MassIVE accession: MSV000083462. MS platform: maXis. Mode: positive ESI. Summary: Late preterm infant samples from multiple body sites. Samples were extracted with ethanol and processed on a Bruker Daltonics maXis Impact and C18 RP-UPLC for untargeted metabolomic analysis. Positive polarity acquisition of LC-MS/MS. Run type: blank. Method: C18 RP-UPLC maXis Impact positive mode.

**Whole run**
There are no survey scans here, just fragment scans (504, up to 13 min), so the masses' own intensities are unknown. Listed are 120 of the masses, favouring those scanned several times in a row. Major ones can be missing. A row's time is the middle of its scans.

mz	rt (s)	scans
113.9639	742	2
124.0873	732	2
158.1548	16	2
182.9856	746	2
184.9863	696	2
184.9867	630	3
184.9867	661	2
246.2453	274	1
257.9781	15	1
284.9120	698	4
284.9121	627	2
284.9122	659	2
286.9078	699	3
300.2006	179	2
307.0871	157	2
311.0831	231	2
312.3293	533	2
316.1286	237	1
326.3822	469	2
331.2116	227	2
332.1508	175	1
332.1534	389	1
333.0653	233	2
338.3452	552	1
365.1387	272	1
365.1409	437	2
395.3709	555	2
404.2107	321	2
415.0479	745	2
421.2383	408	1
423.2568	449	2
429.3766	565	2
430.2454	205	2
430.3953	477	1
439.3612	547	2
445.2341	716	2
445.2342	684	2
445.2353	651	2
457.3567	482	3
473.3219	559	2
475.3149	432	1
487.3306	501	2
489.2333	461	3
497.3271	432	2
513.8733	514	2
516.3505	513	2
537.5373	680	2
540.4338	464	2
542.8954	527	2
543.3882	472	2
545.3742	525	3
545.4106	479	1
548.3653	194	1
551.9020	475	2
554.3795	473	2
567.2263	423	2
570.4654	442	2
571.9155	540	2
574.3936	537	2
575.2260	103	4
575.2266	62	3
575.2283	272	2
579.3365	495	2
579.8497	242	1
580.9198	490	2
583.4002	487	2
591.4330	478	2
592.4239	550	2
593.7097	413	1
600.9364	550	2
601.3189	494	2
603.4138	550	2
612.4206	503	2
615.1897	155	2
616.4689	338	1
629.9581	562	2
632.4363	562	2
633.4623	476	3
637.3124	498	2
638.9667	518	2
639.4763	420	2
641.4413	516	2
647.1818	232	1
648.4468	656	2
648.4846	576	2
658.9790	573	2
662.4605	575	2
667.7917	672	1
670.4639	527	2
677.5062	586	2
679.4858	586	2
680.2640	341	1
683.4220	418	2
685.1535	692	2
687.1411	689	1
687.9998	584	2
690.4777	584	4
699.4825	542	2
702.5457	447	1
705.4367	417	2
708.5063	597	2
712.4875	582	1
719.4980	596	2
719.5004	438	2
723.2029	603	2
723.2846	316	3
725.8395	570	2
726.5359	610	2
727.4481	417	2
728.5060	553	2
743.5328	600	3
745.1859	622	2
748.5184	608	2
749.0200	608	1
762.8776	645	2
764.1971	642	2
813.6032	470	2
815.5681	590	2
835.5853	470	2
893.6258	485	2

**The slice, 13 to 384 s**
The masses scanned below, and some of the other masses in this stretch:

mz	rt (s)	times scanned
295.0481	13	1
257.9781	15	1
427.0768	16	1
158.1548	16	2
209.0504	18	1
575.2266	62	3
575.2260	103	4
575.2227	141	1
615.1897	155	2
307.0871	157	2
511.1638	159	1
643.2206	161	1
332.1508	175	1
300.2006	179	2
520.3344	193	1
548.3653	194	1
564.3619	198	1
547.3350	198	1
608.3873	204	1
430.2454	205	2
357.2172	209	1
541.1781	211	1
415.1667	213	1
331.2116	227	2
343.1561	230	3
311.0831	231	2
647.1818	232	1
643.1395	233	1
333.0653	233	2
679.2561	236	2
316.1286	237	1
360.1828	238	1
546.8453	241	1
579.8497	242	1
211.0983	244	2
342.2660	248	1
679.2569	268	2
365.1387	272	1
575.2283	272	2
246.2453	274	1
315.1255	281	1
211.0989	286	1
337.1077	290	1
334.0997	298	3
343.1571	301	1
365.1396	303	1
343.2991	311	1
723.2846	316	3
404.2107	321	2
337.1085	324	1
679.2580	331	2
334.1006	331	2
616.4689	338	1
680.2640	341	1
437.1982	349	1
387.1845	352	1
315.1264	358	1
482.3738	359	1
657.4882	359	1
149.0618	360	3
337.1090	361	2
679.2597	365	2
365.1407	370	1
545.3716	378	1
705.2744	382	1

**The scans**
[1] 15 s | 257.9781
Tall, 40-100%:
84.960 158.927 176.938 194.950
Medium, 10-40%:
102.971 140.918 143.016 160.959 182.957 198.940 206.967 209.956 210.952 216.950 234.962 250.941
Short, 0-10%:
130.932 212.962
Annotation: Likely inorganic or metal-containing ion.

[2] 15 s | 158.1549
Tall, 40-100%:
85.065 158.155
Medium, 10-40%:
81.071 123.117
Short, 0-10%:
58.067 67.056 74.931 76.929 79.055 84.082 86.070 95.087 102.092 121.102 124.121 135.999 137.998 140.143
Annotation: Tentatively 2,2,6,6-Tetramethyl-4-piperidinol, CC1(C)CC(O)CC(C)(C)N1 (C9H19NO, [M+H]+).
Peaks: 67.056 C5H7+; 79.055 C6H7+; 81.071 C6H9+; 84.082 C5H10N+ (C4H10O lost); 85.065 C5H9O+ (C4H11N lost); 95.087 C7H11+; 102.092 C5H12NO+ (C4H8 lost); 123.117 C9H15+ (H2O + NH3 lost); 140.143 C9H18N+ (H2O lost); 158.155 C9H20NO+ (precursor)
Structure candidates for C9H19NO [M+H]+, most likely first: 2,2,6,6-Tetramethyl-4-piperidinol, CC1(C)CC(O)CC(C)(C)N1, p=0.53; 6-ethyl-2,2-dimethylpiperidin-4-ol, CCC1CC(O)CC(C)(C)N1, p=0.06; 5-amino-1,3,3-trimethylcyclohexan-1-ol, CC1(C)CC(N)CC(C)(O)C1, p=0.03; something else, p=0.38

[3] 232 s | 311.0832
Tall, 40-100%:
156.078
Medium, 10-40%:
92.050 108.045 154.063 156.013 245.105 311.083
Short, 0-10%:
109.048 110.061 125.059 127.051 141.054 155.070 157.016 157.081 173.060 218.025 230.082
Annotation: Likely Sulfadimethoxine, COc1cc(NS(=O)(=O)c2ccc(N)cc2)nc(OC)n1 (C12H14N4O4S, [M+H]+). Class: Benzene and substituted derivatives.
Peaks: 92.050 C6H6N+; 108.045 C6H6NO+; 141.054 C7H9O3+ (C5H6N4OS lost); 155.070 C8H11O3+ (C4H4N4OS lost); 156.013 C6H6NO2S+ (C6H9N3O2 lost); 156.078 C6H10N3O2+ (C6H5NO2S lost); 245.105 C12H13N4O2+ (H2O2S lost); 311.083 C12H15N4O4S+ (precursor)
Structure candidates for C12H14N4O4S [M+H]+, most likely first: Sulfadimethoxine, COc1cc(NS(=O)(=O)c2ccc(N)cc2)nc(OC)n1, p=0.79; sulphamoprine, COc1cc(OC)nc(NS(=O)(=O)c2ccc(N)cc2)n1, p=0.09; Sulfadoxine, COc1ncnc(NS(=O)(=O)c2ccc(N)cc2)c1OC, p=0.05; something else, p=0.07

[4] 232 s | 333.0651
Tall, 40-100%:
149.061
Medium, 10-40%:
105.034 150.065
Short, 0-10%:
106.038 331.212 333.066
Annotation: Comes out with scan 3, and together they fit one molecule, C12H14N4O4S, as [M+H]+ there and [M+Na]+ here. Likely Sulfadimethoxine, COc1cc(NS(=O)(=O)c2ccc(N)cc2)nc(OC)n1 (C12H14N4O4S, [M+Na]+). Class: Benzene and substituted derivatives. This ion alone may not settle the call.
Peaks: 105.034 C7H5O+; 149.061 C9H9O2+ (C3H5N4NaO2S lost); 333.066 C12H14N4NaO4S+ (precursor)

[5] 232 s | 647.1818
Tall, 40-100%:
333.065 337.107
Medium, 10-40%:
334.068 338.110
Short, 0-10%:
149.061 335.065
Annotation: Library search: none. Formula candidates: C27H35O18+, score 0.46.

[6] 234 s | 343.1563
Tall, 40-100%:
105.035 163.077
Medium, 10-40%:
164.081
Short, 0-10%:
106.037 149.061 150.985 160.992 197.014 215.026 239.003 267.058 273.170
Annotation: Tentatively Di(propylene glycol) dibenzoate, CC(COCC(C)OC(=O)c1ccccc1)OC(=O)c1ccccc1 (C20H22O5, [M+H]+). Class: Benzene and substituted derivatives.
Peaks: 105.035 C7H5O+; 163.077 C10H11O2+ (C10H12O3 lost)
Structure candidates for C20H22O5 [M+H]+, most likely first: Di(propylene glycol) dibenzoate, CC(COCC(C)OC(=O)c1ccccc1)OC(=O)c1ccccc1, p=0.60; 2-(2-benzoyloxypropoxy)propyl benzoate, CC(COC(=O)c1ccccc1)OCC(C)OC(=O)c1ccccc1, p=0.11; 3-(3-benzoyloxypropoxy)propyl benzoate, O=C(OCCCOCCCOC(=O)c1ccccc1)c1ccccc1, p=0.10; 2-(1-benzoyloxypropan-2-yloxy)propyl benzoate, CC(COC(=O)c1ccccc1)OC(C)COC(=O)c1ccccc1, p=0.09; something else, p=0.10

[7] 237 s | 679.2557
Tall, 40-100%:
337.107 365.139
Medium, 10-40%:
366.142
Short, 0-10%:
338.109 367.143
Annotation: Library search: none. Formula candidates: C33H43O15+, score 0.19; C40H39O10+, score 0.11; C31H44NaO15+, score 0.09.

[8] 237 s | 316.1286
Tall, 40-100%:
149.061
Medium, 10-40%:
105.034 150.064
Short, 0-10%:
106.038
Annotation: Tentatively Diethylene glycol dibenzoate, O=C(OCCOCCOC(=O)c1ccccc1)c1ccccc1 (C18H18O5, [M+H]+). The selected precursor is its M+1 isotope peak.

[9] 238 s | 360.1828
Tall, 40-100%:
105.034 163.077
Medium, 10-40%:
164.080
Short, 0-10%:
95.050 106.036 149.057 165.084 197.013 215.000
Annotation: Tentatively Di(propylene glycol) dibenzoate, CC(COCC(C)OC(=O)c1ccccc1)OC(=O)c1ccccc1 (C20H22O5, [M+NH4]+). Class: Benzene and substituted derivatives.
Peaks: 105.034 C7H5O+; 163.077 C10H11O2+ (C10H15NO3 lost)
Structure candidates for C20H22O5 [M+NH4]+, most likely first: Di(propylene glycol) dibenzoate, CC(COCC(C)OC(=O)c1ccccc1)OC(=O)c1ccccc1, p=0.62; 2-(2-benzoyloxypropoxy)propyl benzoate, CC(COC(=O)c1ccccc1)OCC(C)OC(=O)c1ccccc1, p=0.14; 2-(1-benzoyloxypropan-2-yloxy)propyl benzoate, CC(COC(=O)c1ccccc1)OC(C)COC(=O)c1ccccc1, p=0.06; 3-(3-benzoyloxypropoxy)propyl benzoate, O=C(OCCCOCCCOC(=O)c1ccccc1)c1ccccc1, p=0.04; something else, p=0.14

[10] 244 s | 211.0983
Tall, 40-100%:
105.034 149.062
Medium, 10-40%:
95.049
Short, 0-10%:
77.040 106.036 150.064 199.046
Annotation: Likely 2-(2-Hydroxyethoxy)ethyl benzoate, O=C(OCCOCCO)c1ccccc1 (C11H14O4, [M+H]+). Class: Benzene and substituted derivatives.
Peaks: 95.049 C6H7O+ (C5H8O3 lost); 105.034 C7H5O+ benzoyl; 149.062 C9H9O2+ (C2H6O2 lost)
Structure candidates for C11H14O4 [M+H]+, most likely first: 2-(2-Hydroxyethoxy)ethyl benzoate, O=C(OCCOCCO)c1ccccc1, p=0.75; something else, p=0.25

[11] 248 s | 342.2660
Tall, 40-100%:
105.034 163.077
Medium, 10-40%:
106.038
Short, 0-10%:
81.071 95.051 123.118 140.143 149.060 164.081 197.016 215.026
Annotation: Ion formula C19H36NO4+; adduct and structure open. This scan alone may not settle the call.
Peaks: 105.034 C7H5O+; 123.118 C9H15+; 163.077 C10H11O2+

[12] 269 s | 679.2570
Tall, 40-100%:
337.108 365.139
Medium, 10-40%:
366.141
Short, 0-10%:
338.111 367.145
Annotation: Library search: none. Formula candidates: C33H43O15+, score 0.32; C31H44NaO15+, score 0.08; C28H43N2O17+, score 0.08.

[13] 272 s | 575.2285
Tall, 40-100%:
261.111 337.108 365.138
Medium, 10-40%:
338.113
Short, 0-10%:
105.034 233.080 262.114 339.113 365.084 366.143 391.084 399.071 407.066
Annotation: Likely formula C31H36O9 ([M+Na]+, ion C31H36NaO9+).

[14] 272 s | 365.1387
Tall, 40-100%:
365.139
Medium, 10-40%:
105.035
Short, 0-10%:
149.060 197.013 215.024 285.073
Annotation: [M+Na]+ of C20H22O5; a weak lead is Di(propylene glycol) dibenzoate, CC(COCC(C)OC(=O)c1ccccc1)OC(=O)c1ccccc1 or something close to it. This scan alone may not settle the call.
Peaks: 105.035 C7H5O+; 149.060 C9H9O2+; 365.139 C20H22NaO5+ (precursor)
Structure candidates for C20H22O5 [M+Na]+, most likely first: Di(propylene glycol) dibenzoate, CC(COCC(C)OC(=O)c1ccccc1)OC(=O)c1ccccc1, p=0.10; 3-(3-benzoyloxypropoxy)propyl benzoate, O=C(OCCCOCCCOC(=O)c1ccccc1)c1ccccc1, p=0.05; 2-(2-benzoyloxypropoxy)propyl benzoate, CC(COC(=O)c1ccccc1)OCC(C)OC(=O)c1ccccc1, p=0.04; [2-(benzoyloxymethyl)-2-(hydroxymethyl)butyl] benzoate, CCC(CO)(COC(=O)c1ccccc1)COC(=O)c1ccccc1, p=0.03; something else, p=0.78

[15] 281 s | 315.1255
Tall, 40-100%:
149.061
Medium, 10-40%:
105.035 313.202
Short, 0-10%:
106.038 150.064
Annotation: Likely Diethylene glycol dibenzoate, O=C(OCCOCCOC(=O)c1ccccc1)c1ccccc1 or a close isomer (C18H18O5, [M+H]+).
Peaks: 105.035 C7H5O+; 149.061 C9H9O2+ (C9H10O3 lost)
Structure candidates for C18H18O5 [M+H]+, most likely first: Diethylene glycol dibenzoate, O=C(OCCOCCOC(=O)c1ccccc1)c1ccccc1, p=0.48; something else, p=0.52

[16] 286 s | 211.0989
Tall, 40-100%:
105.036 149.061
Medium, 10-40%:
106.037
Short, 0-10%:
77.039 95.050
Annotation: Ion formula C11H15O4+; adduct and structure open. This scan alone may not settle the call. Much of the strong signal is not assigned to this ion.

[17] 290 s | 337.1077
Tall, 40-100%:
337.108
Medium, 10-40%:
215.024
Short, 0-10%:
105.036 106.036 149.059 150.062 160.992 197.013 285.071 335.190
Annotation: Tentative composition C18H18NaO5+. This scan alone may not settle the call.

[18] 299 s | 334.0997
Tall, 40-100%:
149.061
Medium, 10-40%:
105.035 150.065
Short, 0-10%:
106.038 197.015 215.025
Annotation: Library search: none. Formula: undetermined.

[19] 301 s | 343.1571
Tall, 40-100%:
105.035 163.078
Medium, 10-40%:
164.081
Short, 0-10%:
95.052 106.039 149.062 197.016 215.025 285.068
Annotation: Ion formula C20H23O5+; adduct and structure open. This scan alone may not settle the call. Much of the strong signal is not assigned to this ion.

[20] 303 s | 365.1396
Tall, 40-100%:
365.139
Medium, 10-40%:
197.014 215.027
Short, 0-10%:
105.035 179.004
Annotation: Tentative composition C20H22NaO5+. This scan alone may not settle the call.

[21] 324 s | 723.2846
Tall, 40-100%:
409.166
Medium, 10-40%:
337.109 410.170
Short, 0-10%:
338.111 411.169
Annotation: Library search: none. Formula candidates: C35H47O16+, score 0.33; C42H43O11+, score 0.13.

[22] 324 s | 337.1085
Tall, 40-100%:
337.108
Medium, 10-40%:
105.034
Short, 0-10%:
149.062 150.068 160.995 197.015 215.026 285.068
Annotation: Tentative composition C18H18NaO5+. This scan alone may not settle the call.

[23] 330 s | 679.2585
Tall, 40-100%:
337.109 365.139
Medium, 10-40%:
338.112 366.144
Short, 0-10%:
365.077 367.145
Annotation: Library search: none. Formula candidates: C31H44NaO15+, score 0.11.

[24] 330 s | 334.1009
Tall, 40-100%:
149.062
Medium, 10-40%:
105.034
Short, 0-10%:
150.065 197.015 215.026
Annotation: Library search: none. Formula: undetermined.

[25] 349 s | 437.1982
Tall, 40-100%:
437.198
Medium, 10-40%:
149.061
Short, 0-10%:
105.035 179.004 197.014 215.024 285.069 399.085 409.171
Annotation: Tentative composition C24H30NaO6+. This scan alone may not settle the call.

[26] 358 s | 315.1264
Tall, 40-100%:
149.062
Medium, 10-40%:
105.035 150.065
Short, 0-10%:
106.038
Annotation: Likely Diethylene glycol dibenzoate, O=C(OCCOCCOC(=O)c1ccccc1)c1ccccc1 or a close isomer (C18H18O5, [M+H]+).
Peaks: 105.035 C7H5O+; 149.062 C9H9O2+ (C9H10O3 lost)
Structure candidates for C18H18O5 [M+H]+, most likely first: Diethylene glycol dibenzoate, O=C(OCCOCCOC(=O)c1ccccc1)c1ccccc1, p=0.45; something else, p=0.55

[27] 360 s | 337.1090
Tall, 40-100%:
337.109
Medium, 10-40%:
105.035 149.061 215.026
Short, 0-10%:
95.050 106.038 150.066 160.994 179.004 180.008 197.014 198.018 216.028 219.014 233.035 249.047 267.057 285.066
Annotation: Likely Diethylene glycol dibenzoate, O=C(OCCOCCOC(=O)c1ccccc1)c1ccccc1 (C18H18O5, [M+Na]+). Class: Benzene and substituted derivatives.
Peaks: 95.050 C6H7O+; 105.035 C7H5O+ benzoyl; 149.061 C9H9O2+ (C9H9NaO3 lost); 337.109 C18H18NaO5+ (precursor)
Structure candidates for C18H18O5 [M+Na]+, most likely first: Diethylene glycol dibenzoate, O=C(OCCOCCOC(=O)c1ccccc1)c1ccccc1, p=0.88; something else, p=0.12

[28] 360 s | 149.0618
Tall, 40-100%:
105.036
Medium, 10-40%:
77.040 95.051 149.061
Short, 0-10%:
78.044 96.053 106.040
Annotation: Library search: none. Formula candidates: C6H13O2S+, score 0.38.

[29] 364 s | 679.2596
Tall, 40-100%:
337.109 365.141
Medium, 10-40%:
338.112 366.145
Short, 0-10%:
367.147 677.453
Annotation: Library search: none. Formula candidates: C33H43O15+, score 0.41.

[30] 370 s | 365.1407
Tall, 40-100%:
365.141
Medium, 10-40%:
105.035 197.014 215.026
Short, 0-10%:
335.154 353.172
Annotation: Tentative composition C20H22NaO5+. This scan alone may not settle the call.

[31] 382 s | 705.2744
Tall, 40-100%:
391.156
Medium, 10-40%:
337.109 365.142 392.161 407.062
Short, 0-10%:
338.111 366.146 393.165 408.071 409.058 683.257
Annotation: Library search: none. Formula candidates: C35H45O15+, score 0.27.

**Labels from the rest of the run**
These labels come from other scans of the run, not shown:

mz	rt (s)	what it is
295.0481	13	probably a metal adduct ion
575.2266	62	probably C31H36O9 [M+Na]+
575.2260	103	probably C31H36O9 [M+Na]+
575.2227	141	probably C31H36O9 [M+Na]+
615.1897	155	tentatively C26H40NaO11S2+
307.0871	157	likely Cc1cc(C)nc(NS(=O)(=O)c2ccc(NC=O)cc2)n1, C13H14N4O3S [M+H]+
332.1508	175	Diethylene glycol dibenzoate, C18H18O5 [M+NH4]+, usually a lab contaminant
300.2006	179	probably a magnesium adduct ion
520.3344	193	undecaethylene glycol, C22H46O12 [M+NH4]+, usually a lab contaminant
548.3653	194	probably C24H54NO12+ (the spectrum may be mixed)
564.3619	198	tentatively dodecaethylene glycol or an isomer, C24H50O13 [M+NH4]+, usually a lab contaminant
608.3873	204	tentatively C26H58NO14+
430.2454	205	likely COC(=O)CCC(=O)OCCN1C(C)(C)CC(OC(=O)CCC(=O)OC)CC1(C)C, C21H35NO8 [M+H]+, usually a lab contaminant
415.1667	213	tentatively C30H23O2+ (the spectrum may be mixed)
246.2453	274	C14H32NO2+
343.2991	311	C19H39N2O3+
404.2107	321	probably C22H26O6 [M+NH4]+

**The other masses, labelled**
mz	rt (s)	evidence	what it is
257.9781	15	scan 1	probably an inorganic or metal-containing ion
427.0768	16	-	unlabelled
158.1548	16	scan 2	tentatively 2,2,6,6-Tetramethyl-4-piperidinol, C9H19NO [M+H]+, usually a lab contaminant
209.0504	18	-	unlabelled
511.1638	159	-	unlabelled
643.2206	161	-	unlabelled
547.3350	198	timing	probably [M+H]+ of the molecule that gives 564.3619 (tentatively dodecaethylene glycol or an isomer), usually a lab contaminant
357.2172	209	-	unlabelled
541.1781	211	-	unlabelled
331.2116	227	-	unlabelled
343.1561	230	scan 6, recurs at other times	tentatively Di(propylene glycol) dibenzoate, C20H22O5 [M+H]+, usually a lab contaminant (perhaps background, or a peak's tail)
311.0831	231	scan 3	likely Sulfadimethoxine, C12H14N4O4S [M+H]+, often an added standard
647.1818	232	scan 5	unlabelled
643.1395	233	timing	probably [2M+Na]+ of the molecule that gives 311.0831 (likely Sulfadimethoxine), often an added standard
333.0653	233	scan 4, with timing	probably [M+Na]+ of the molecule that gives 311.0831 (likely Sulfadimethoxine), often an added standard
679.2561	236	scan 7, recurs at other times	unlabelled (perhaps background, or a peak's tail)
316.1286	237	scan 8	perhaps an isotope peak of C18H19O5+
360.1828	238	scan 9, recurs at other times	tentatively Di(propylene glycol) dibenzoate, C20H22O5 [M+NH4]+, usually a lab contaminant (perhaps background, or a peak's tail)
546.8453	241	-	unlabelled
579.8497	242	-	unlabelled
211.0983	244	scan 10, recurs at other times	likely 2-(2-Hydroxyethoxy)ethyl benzoate, C11H14O4 [M+H]+, usually a lab contaminant (perhaps background, or a peak's tail)
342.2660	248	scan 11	probably C19H36NO4+
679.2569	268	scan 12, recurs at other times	unlabelled (perhaps background, or a peak's tail)
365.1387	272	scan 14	tentatively Di(propylene glycol) dibenzoate or an isomer, C20H22O5 [M+Na]+, usually a lab contaminant
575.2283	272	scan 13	probably C31H36O9 [M+Na]+
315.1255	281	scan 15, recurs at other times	likely Diethylene glycol dibenzoate or an isomer, C18H18O5 [M+H]+, usually a lab contaminant (perhaps background, or a peak's tail)
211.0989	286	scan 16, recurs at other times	probably C11H15O4+ (the spectrum may be mixed) (perhaps background, or a peak's tail)
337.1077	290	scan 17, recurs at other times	tentatively C18H18NaO5+ (perhaps background, or a peak's tail)
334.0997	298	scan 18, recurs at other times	unlabelled (perhaps background, or a peak's tail)
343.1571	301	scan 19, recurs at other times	probably C20H23O5+ (the spectrum may be mixed) (perhaps background, or a peak's tail)
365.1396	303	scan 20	tentatively C20H22NaO5+
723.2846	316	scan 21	unlabelled
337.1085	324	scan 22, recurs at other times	tentatively C18H18NaO5+ (perhaps background, or a peak's tail)
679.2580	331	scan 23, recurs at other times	unlabelled (perhaps background, or a peak's tail)
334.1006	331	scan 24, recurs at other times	unlabelled (perhaps background, or a peak's tail)
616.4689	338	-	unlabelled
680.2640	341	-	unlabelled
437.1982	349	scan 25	tentatively C24H30NaO6+
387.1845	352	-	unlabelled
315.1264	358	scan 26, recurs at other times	likely Diethylene glycol dibenzoate or an isomer, C18H18O5 [M+H]+, usually a lab contaminant (perhaps background, or a peak's tail)
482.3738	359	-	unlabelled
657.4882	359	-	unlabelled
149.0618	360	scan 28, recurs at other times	unlabelled (perhaps background, or a peak's tail)
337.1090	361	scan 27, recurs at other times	likely Diethylene glycol dibenzoate, C18H18O5 [M+Na]+, usually a lab contaminant (perhaps background, or a peak's tail)
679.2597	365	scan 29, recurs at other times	unlabelled (perhaps background, or a peak's tail)
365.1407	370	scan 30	tentatively C20H22NaO5+
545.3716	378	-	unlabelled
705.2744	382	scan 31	unlabelled

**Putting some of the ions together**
- At 198 s, 2 masses probably come from one molecule, tentatively dodecaethylene glycol or an isomer (C24H50O13), usually a lab contaminant: 564.3619 [M+NH4]+ and 547.3350 [M+H]+.
- At 231 s, 3 masses probably come from one molecule, likely Sulfadimethoxine (C12H14N4O4S), often an added standard: 311.0831 [M+H]+, 333.0653 [M+Na]+ and 643.1395 [2M+Na]+.